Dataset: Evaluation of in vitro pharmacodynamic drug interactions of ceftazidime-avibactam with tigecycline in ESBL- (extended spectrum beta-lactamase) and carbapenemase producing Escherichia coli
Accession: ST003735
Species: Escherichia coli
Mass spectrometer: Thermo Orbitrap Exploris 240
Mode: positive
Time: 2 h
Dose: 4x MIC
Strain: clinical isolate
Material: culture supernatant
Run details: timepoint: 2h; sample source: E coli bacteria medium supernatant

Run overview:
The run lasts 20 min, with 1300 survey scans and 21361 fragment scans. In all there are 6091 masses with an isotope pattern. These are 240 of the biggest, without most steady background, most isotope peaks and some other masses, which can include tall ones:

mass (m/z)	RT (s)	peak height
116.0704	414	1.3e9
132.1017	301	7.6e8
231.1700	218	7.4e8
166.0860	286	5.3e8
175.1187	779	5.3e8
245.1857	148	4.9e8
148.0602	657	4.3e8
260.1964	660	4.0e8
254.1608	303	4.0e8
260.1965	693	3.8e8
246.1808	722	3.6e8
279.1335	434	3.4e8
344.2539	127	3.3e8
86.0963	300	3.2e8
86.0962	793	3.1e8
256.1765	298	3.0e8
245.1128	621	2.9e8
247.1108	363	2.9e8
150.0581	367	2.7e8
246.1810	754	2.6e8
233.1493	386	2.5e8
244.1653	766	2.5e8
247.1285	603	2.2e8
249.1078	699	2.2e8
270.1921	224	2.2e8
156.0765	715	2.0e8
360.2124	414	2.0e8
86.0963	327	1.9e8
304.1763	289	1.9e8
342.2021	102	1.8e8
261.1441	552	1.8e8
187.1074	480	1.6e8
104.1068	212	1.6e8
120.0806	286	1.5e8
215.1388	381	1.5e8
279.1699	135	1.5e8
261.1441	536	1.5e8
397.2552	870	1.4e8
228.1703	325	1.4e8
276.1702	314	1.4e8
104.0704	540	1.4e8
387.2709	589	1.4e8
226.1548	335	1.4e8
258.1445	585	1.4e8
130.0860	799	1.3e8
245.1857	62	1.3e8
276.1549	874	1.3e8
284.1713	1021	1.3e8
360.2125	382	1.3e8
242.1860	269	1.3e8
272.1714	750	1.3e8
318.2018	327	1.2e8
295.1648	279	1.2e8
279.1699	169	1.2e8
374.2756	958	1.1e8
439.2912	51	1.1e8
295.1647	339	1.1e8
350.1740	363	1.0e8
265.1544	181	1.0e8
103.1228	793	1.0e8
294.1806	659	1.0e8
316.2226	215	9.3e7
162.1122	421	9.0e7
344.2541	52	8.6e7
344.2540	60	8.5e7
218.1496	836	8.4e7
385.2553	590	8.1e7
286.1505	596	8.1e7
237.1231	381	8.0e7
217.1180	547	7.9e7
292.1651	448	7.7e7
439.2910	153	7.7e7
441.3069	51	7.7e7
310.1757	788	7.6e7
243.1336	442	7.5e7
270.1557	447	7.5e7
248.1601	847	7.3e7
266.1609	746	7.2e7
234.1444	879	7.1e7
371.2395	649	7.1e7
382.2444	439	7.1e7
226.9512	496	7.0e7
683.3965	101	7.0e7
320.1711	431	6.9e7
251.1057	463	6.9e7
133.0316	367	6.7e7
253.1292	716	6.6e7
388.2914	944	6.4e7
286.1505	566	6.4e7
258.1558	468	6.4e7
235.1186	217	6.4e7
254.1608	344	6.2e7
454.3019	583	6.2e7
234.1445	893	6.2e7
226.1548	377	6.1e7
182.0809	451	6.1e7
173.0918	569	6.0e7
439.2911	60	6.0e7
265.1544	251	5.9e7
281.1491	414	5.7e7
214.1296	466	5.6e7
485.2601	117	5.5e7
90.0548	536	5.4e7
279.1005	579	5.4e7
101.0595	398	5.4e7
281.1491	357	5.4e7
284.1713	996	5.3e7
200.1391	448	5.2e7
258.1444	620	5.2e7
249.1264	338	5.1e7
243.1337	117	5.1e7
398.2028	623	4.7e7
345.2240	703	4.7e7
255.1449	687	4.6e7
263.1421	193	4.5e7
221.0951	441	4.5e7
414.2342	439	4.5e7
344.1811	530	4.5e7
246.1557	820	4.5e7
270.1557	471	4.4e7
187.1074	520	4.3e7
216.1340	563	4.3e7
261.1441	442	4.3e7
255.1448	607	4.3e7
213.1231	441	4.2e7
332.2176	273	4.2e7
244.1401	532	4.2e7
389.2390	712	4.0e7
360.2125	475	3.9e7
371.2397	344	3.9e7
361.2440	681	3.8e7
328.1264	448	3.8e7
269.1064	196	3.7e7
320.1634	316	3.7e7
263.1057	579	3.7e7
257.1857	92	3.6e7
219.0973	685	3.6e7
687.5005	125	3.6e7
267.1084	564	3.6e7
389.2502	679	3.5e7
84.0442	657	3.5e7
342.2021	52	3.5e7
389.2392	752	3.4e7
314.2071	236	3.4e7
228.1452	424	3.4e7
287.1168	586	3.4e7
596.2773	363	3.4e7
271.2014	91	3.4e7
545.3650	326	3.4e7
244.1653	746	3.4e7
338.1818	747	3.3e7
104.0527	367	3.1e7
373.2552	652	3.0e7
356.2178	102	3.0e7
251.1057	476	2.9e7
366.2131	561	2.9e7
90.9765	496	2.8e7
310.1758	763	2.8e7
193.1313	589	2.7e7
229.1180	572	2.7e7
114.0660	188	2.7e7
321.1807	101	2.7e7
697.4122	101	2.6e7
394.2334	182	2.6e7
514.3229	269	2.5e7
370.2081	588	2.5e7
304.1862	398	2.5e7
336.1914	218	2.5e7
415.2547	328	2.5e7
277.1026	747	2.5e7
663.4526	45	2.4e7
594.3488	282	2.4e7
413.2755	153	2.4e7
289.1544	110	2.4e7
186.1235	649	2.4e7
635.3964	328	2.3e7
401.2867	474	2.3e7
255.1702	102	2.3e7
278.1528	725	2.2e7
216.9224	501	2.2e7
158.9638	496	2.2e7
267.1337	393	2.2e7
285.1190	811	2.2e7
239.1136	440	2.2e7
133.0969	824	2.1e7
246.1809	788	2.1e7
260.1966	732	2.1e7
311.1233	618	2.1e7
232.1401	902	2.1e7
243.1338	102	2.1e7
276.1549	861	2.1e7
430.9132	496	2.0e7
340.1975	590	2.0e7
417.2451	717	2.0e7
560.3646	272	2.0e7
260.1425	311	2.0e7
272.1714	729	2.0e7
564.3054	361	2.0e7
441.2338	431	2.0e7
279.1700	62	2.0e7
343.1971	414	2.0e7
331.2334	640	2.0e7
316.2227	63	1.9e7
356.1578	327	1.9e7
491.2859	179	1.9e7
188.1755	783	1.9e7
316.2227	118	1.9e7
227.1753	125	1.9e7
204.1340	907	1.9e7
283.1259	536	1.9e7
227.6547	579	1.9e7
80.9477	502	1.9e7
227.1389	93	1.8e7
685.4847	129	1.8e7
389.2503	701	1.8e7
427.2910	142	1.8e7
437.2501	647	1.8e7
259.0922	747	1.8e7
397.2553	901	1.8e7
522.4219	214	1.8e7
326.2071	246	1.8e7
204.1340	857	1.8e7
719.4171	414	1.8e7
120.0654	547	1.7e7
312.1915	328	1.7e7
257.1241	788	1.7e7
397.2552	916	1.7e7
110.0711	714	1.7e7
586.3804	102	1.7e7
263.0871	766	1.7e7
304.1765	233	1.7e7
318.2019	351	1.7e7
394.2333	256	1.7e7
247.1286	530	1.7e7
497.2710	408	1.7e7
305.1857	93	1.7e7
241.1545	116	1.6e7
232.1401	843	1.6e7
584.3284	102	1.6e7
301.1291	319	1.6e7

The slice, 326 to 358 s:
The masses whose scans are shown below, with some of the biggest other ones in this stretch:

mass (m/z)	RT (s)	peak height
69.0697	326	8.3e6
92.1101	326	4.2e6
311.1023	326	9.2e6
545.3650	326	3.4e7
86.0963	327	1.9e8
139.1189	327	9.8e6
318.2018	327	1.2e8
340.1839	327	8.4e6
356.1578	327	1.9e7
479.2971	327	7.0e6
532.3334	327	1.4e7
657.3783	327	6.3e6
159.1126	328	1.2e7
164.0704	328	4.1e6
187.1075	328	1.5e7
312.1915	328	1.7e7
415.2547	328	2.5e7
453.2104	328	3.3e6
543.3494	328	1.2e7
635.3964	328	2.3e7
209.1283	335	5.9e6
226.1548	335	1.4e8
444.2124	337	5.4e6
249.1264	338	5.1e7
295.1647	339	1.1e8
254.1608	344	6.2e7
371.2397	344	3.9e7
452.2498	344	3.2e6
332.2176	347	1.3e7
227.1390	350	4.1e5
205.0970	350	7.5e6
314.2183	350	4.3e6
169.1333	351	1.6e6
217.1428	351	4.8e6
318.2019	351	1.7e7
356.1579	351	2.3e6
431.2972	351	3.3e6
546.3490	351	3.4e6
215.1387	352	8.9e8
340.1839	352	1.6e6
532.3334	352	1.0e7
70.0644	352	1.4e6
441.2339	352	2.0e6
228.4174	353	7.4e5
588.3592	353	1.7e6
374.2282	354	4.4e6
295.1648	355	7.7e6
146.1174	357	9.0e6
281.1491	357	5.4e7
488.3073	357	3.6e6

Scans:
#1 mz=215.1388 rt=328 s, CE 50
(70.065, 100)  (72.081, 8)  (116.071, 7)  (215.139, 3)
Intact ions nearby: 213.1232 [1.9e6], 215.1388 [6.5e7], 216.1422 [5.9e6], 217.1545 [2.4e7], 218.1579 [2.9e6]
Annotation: [M+H]+ of C10H18N2O3; probably H-Pro-Val-OH, CC(C)C(NC(=O)C1CCCN1)C(=O)O or a near isomer. Estimated probability 0.78.
Annotated peaks:
- 215.139: precursor
- 116.071: C5H10NO2+ loss of C5H9NO
- 72.081: C4H10N+
- 70.065: C4H8N+

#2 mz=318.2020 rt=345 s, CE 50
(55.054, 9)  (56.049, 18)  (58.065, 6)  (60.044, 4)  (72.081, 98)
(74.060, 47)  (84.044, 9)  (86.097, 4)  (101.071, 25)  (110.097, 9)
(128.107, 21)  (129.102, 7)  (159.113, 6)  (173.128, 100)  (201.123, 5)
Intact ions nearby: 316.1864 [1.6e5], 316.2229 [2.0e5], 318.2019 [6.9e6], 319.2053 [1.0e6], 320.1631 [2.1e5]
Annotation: Tentatively Thr-Val-Val, CC(C)C(NC(=O)C(NC(=O)C(N)C(C)O)C(C)C)C(=O)O or a related isomer (C14H27N3O5, [M+H]+). Estimated probability 0.59.
Annotated peaks:
- 201.123: C9H17N2O3+
- 173.128: C8H17N2O2+
- 159.113: C7H15N2O2+
- 129.102: C6H13N2O+
- 128.107: C7H14NO+
- 110.097: C7H12N+
- 101.071: C4H9N2O+
- 84.044: C4H6NO+
- 74.060: C3H8NO+
- 72.081: C4H10N+
- 58.065: C3H8N+
- 56.049: C3H6N+
- 55.054: C4H7+

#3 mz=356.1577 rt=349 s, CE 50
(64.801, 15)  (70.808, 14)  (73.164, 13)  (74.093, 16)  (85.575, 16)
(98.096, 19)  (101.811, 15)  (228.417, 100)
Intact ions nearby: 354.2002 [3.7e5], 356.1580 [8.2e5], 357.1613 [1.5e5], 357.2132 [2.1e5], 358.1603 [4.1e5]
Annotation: Comes out with scan 2, and together they fit one molecule, C14H27N3O5, as [M+H]+ there and [M+K]+ here. That would make the ion C14H27KN3O5+.

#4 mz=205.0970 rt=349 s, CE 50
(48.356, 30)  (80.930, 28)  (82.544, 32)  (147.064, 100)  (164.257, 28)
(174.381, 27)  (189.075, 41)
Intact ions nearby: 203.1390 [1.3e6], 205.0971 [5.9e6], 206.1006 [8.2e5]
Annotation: Likely siloxane background ion. Estimated probability 0.95.

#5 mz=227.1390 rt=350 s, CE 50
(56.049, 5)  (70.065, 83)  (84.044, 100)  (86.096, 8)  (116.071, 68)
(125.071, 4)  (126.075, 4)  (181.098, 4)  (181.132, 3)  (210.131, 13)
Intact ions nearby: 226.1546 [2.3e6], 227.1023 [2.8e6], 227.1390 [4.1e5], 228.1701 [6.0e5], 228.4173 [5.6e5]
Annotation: Likely formula C11H18N2O3 ([M+H]+, ion C11H19N2O3+). Estimated probability 0.87. The spectrum may be mixed.
Annotated peaks:
- 125.071: C6H9N2O+
- 116.071: C5H10NO2+
- 86.096: C5H12N+
- 84.044: C4H6NO+
- 70.065: C4H8N+
- 56.049: C3H6N+

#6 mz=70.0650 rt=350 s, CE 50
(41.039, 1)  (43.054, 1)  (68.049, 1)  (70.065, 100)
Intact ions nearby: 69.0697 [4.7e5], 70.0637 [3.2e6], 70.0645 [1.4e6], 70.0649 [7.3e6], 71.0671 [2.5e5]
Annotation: Ion formula C4H8N+; adduct and structure open. May be an in-source fragment. Estimated probability 0.99.
Annotated peaks:
- 70.065: precursor
- 43.054: C3H7+ loss of HCN
- 41.039: C3H5+ loss of CH3N

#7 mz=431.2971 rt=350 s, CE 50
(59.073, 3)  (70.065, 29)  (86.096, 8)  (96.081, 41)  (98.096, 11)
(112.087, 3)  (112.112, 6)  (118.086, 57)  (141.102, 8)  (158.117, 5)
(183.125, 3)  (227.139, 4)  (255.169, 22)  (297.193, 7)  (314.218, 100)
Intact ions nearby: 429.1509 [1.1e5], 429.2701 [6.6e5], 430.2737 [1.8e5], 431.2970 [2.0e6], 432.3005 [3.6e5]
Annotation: Candidate ion formulas, none certain: C19H39N6O5+ 0.89. Top candidate: [M+H]+ of C19H38N6O5. If C19H39N6O5+: fragment formulas: 314.218 C14H28N5O3+, 297.193 C14H25N4O3+, 255.169 C13H23N2O3+, 158.117 C8H16NO2+, 141.102 C7H13N2O+, 118.086 C5H12NO2+, 112.112 C7H14N+, 98.096 C6H12N+, 96.081 C6H10N+, 86.096 C5H12N+, 70.065 C4H8N+. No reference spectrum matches.

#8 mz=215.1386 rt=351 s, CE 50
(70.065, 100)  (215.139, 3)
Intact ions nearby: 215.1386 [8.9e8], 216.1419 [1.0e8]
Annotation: Tentatively H-Pro-Val-OH, CC(C)C(NC(=O)C1CCCN1)C(=O)O or a related isomer (C10H18N2O3, [M+H]+). Estimated probability 0.61. Likely class: Carboxylic acids and derivatives. A better scan would help confirm this.
Annotated peaks:
- 215.139: precursor
- 70.065: C4H8N+

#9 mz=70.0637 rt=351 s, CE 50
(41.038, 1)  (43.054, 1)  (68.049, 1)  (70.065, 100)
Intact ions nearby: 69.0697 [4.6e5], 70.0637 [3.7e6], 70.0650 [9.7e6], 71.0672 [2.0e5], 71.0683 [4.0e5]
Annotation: Best ion formula, uncertain: C4H8N+. Estimated probability 0.88.
Annotated peaks:
- 70.065: precursor
- 43.054: C3H7+ loss of HCN
- 41.038: C3H5+ loss of CH3N

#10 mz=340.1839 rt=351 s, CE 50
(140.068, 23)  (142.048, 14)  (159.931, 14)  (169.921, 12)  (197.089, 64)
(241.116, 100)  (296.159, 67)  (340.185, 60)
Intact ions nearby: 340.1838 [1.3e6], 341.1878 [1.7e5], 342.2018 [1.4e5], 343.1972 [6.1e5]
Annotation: Appears at about the same time as scan 2, and the two masses fit one molecule, C14H27N3O5, as [M+H]+ there and [M+Na]+ here. Tentatively Thr-Val-Val, CC(C)C(NC(=O)C(NC(=O)C(N)C(C)O)C(C)C)C(=O)O or a related isomer (C14H27N3O5, [M+Na]+). Estimated probability 0.50.
Chance of each structure for C14H27N3O5 [M+Na]+:
- Thr-Val-Val, CC(C)C(NC(=O)C(NC(=O)C(N)C(C)O)C(C)C)C(=O)O 30%
- something else 70%
Annotated peaks:
- 340.185: precursor
- 241.116: C9H18N2NaO4+ loss of C5H9NO
- 197.089: C7H14N2NaO3+
- 142.048: C4H9NNaO3+
- 140.068: C5H11NNaO2+

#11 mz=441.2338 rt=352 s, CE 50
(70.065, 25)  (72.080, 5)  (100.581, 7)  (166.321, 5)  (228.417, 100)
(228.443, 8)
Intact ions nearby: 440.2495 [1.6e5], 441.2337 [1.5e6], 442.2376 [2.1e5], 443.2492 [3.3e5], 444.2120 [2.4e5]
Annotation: Ion formula C20H33N4O7+; adduct and structure open. A better scan would help confirm this. Some main peaks are unassigned, so the spectrum may be mixed.

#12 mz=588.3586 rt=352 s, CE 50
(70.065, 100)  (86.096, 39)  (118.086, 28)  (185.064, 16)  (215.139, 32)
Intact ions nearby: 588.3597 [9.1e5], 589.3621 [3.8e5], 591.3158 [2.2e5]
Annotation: Fragments with one fitting formula: 118.086 C5H12NO2+, 86.096 C5H12N+, 70.065 C4H8N+. Commonly read as 86.096 (leucine or isoleucine immonium), 70.065 (proline immonium), though other structures fit. Formula: undetermined. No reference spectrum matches.

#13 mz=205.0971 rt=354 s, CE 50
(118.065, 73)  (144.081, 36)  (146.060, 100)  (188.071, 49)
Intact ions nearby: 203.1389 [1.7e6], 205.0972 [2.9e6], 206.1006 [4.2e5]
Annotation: [M+H]+ of C11H12N2O2, probably Tryptophan, NC(Cc1c[nH]c2ccccc12)C(=O)O. Estimated probability 0.72.
Chance of each structure for C11H12N2O2 [M+H]+:
- Tryptophan, NC(Cc1c[nH]c2ccccc12)C(=O)O 72%
- something else 28%
Annotated peaks:
- 188.071: C11H10NO2+ loss of NH3
- 146.060: C9H8NO+ loss of C2H5NO
- 144.081: C10H10N+ loss of CH3NO2
- 118.065: C8H8N+ loss of C3H5NO2

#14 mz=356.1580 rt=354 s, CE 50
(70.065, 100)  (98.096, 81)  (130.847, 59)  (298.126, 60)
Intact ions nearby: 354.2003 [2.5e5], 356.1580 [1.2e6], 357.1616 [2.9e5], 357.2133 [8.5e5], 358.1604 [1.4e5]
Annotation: Appears at about the same time as scan 2, and the two masses fit one molecule, C14H27N3O5, as [M+H]+ there and [M+K]+ here. Tentatively Thr-Val-Val, CC(C)C(NC(=O)C(NC(=O)C(N)C(C)O)C(C)C)C(=O)O or a related isomer (C14H27N3O5, [M+K]+). Estimated probability 0.54. Likely class: Polypeptides. This ion alone may not settle the call.
Annotated peaks:
- 98.096: C6H12N+
- 70.065: C4H8N+

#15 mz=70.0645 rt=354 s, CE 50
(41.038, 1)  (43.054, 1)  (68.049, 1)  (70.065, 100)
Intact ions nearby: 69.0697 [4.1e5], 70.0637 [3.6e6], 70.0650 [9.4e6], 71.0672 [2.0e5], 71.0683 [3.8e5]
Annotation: Best ion formula, uncertain: C4H8N+. Estimated probability 0.89.
Annotated peaks:
- 70.065: precursor
- 43.054: C3H7+ loss of HCN
- 41.038: C3H5+ loss of CH3N

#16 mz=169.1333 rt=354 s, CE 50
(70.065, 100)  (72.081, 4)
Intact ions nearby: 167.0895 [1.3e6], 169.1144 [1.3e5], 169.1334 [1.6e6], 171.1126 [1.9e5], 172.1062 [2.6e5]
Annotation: Likely formula C9H16N2O ([M+H]+, ion C9H17N2O+). Estimated probability 0.86.
Annotated peaks:
- 70.065: C4H8N+ loss of C5H9NO

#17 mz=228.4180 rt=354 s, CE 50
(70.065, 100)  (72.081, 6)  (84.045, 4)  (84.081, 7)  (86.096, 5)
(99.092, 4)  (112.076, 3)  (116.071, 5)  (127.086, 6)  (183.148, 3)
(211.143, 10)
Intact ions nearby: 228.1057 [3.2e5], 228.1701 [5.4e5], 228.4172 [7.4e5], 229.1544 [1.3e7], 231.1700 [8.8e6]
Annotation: Formula: undetermined. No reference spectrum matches. The spectrum may be mixed.

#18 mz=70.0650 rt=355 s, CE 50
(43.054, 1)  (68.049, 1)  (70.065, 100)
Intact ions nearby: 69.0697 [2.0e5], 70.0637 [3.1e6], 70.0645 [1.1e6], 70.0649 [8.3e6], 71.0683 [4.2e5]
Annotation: Ion formula C4H8N+; adduct and structure open. May be an in-source fragment. Estimated probability 0.99.
Annotated peaks:
- 70.065: precursor
- 43.054: C3H7+ loss of HCN

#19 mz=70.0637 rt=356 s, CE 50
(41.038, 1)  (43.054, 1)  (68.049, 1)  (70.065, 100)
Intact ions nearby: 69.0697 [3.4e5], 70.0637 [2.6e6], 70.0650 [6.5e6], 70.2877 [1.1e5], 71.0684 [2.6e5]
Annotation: Best ion formula, uncertain: C4H8N+. Estimated probability 0.88.
Annotated peaks:
- 70.065: precursor
- 43.054: C3H7+ loss of HCN
- 41.038: C3H5+ loss of CH3N

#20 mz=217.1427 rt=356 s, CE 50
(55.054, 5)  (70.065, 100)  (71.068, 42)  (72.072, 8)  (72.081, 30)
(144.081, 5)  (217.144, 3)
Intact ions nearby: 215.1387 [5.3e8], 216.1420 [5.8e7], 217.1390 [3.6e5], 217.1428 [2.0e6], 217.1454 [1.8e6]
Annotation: Fragments with one fitting formula: 72.081 C4H10N+, 70.065 C4H8N+. Commonly read as 70.065 (proline immonium), though other structures fit. Formula: undetermined. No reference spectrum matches. The spectrum may be mixed.

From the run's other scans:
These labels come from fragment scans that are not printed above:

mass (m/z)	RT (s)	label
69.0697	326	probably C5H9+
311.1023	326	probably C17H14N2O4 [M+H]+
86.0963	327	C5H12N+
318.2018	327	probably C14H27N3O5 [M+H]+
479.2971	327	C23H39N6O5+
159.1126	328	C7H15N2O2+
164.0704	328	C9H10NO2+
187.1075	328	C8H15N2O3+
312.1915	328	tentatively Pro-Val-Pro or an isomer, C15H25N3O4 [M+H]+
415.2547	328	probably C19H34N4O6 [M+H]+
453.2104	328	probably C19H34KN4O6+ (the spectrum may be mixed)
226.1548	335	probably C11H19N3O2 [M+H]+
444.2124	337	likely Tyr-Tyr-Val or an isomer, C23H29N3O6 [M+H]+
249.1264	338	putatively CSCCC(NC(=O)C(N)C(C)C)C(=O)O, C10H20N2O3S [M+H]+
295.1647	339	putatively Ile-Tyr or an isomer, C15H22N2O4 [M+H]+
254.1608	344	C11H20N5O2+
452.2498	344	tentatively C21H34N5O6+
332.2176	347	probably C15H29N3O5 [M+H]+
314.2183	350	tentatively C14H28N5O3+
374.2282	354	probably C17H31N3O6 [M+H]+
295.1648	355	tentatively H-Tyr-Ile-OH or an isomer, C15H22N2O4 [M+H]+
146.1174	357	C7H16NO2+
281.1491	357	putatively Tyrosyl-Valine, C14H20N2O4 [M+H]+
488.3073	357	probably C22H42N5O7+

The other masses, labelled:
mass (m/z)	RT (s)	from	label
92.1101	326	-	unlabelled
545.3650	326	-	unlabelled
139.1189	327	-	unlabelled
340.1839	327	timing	probably [M+Na]+ of the molecule that gives 318.2018 (C14H27N3O5)
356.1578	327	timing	probably [M+K]+ of the molecule that gives 318.2018 (C14H27N3O5)
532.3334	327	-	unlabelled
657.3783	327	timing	probably [2M+Na]+ of the molecule that gives 318.2018 (C14H27N3O5)
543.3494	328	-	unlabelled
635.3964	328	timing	probably [2M+H]+ of the molecule that gives 318.2018 (C14H27N3O5)
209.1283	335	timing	probably [M+H-NH3]+ of the molecule that gives 226.1548 (C11H19N3O2)
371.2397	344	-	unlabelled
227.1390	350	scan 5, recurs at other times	probably C11H18N2O3 [M+H]+ (the spectrum may be mixed) (perhaps background, or a peak's tail)
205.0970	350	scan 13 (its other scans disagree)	likely Tryptophan, C11H12N2O2 [M+H]+
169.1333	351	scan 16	probably C9H16N2O [M+H]+
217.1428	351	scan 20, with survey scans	probably an isotope peak of 215.1387
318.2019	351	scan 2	tentatively Thr-Val-Val or an isomer, C14H27N3O5 [M+H]+
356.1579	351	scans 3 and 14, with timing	probably [M+K]+ of the molecule that gives 318.2019 (tentatively Thr-Val-Val or an isomer)
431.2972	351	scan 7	unlabelled
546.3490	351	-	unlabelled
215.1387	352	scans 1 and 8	likely H-Pro-Val-OH or an isomer, C10H18N2O3 [M+H]+
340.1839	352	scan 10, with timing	probably [M+Na]+ of the molecule that gives 318.2019 (tentatively Thr-Val-Val or an isomer)
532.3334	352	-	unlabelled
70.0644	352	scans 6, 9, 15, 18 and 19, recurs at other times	C4H8N+ (perhaps background, or a peak's tail)
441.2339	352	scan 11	probably C20H33N4O7+ (the spectrum may be mixed)
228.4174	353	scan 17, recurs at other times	unlabelled (perhaps background, or a peak's tail)
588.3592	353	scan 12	unlabelled

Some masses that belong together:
- At 327 s, 5 masses probably come from one molecule, C14H27N3O5: 318.2018 [M+H]+, 340.1839 [M+Na]+, 356.1578 [M+K]+, 635.3964 [2M+H]+ and 657.3783 [2M+Na]+.
- At 335 s, 2 masses probably come from one molecule, C11H19N3O2: 226.1548 [M+H]+ and 209.1283 [M+H-NH3]+.
- At 351 s, 3 masses probably come from one molecule, tentatively Thr-Val-Val or an isomer (C14H27N3O5): 318.2019 [M+H]+, 340.1839 [M+Na]+ and 356.1579 [M+K]+.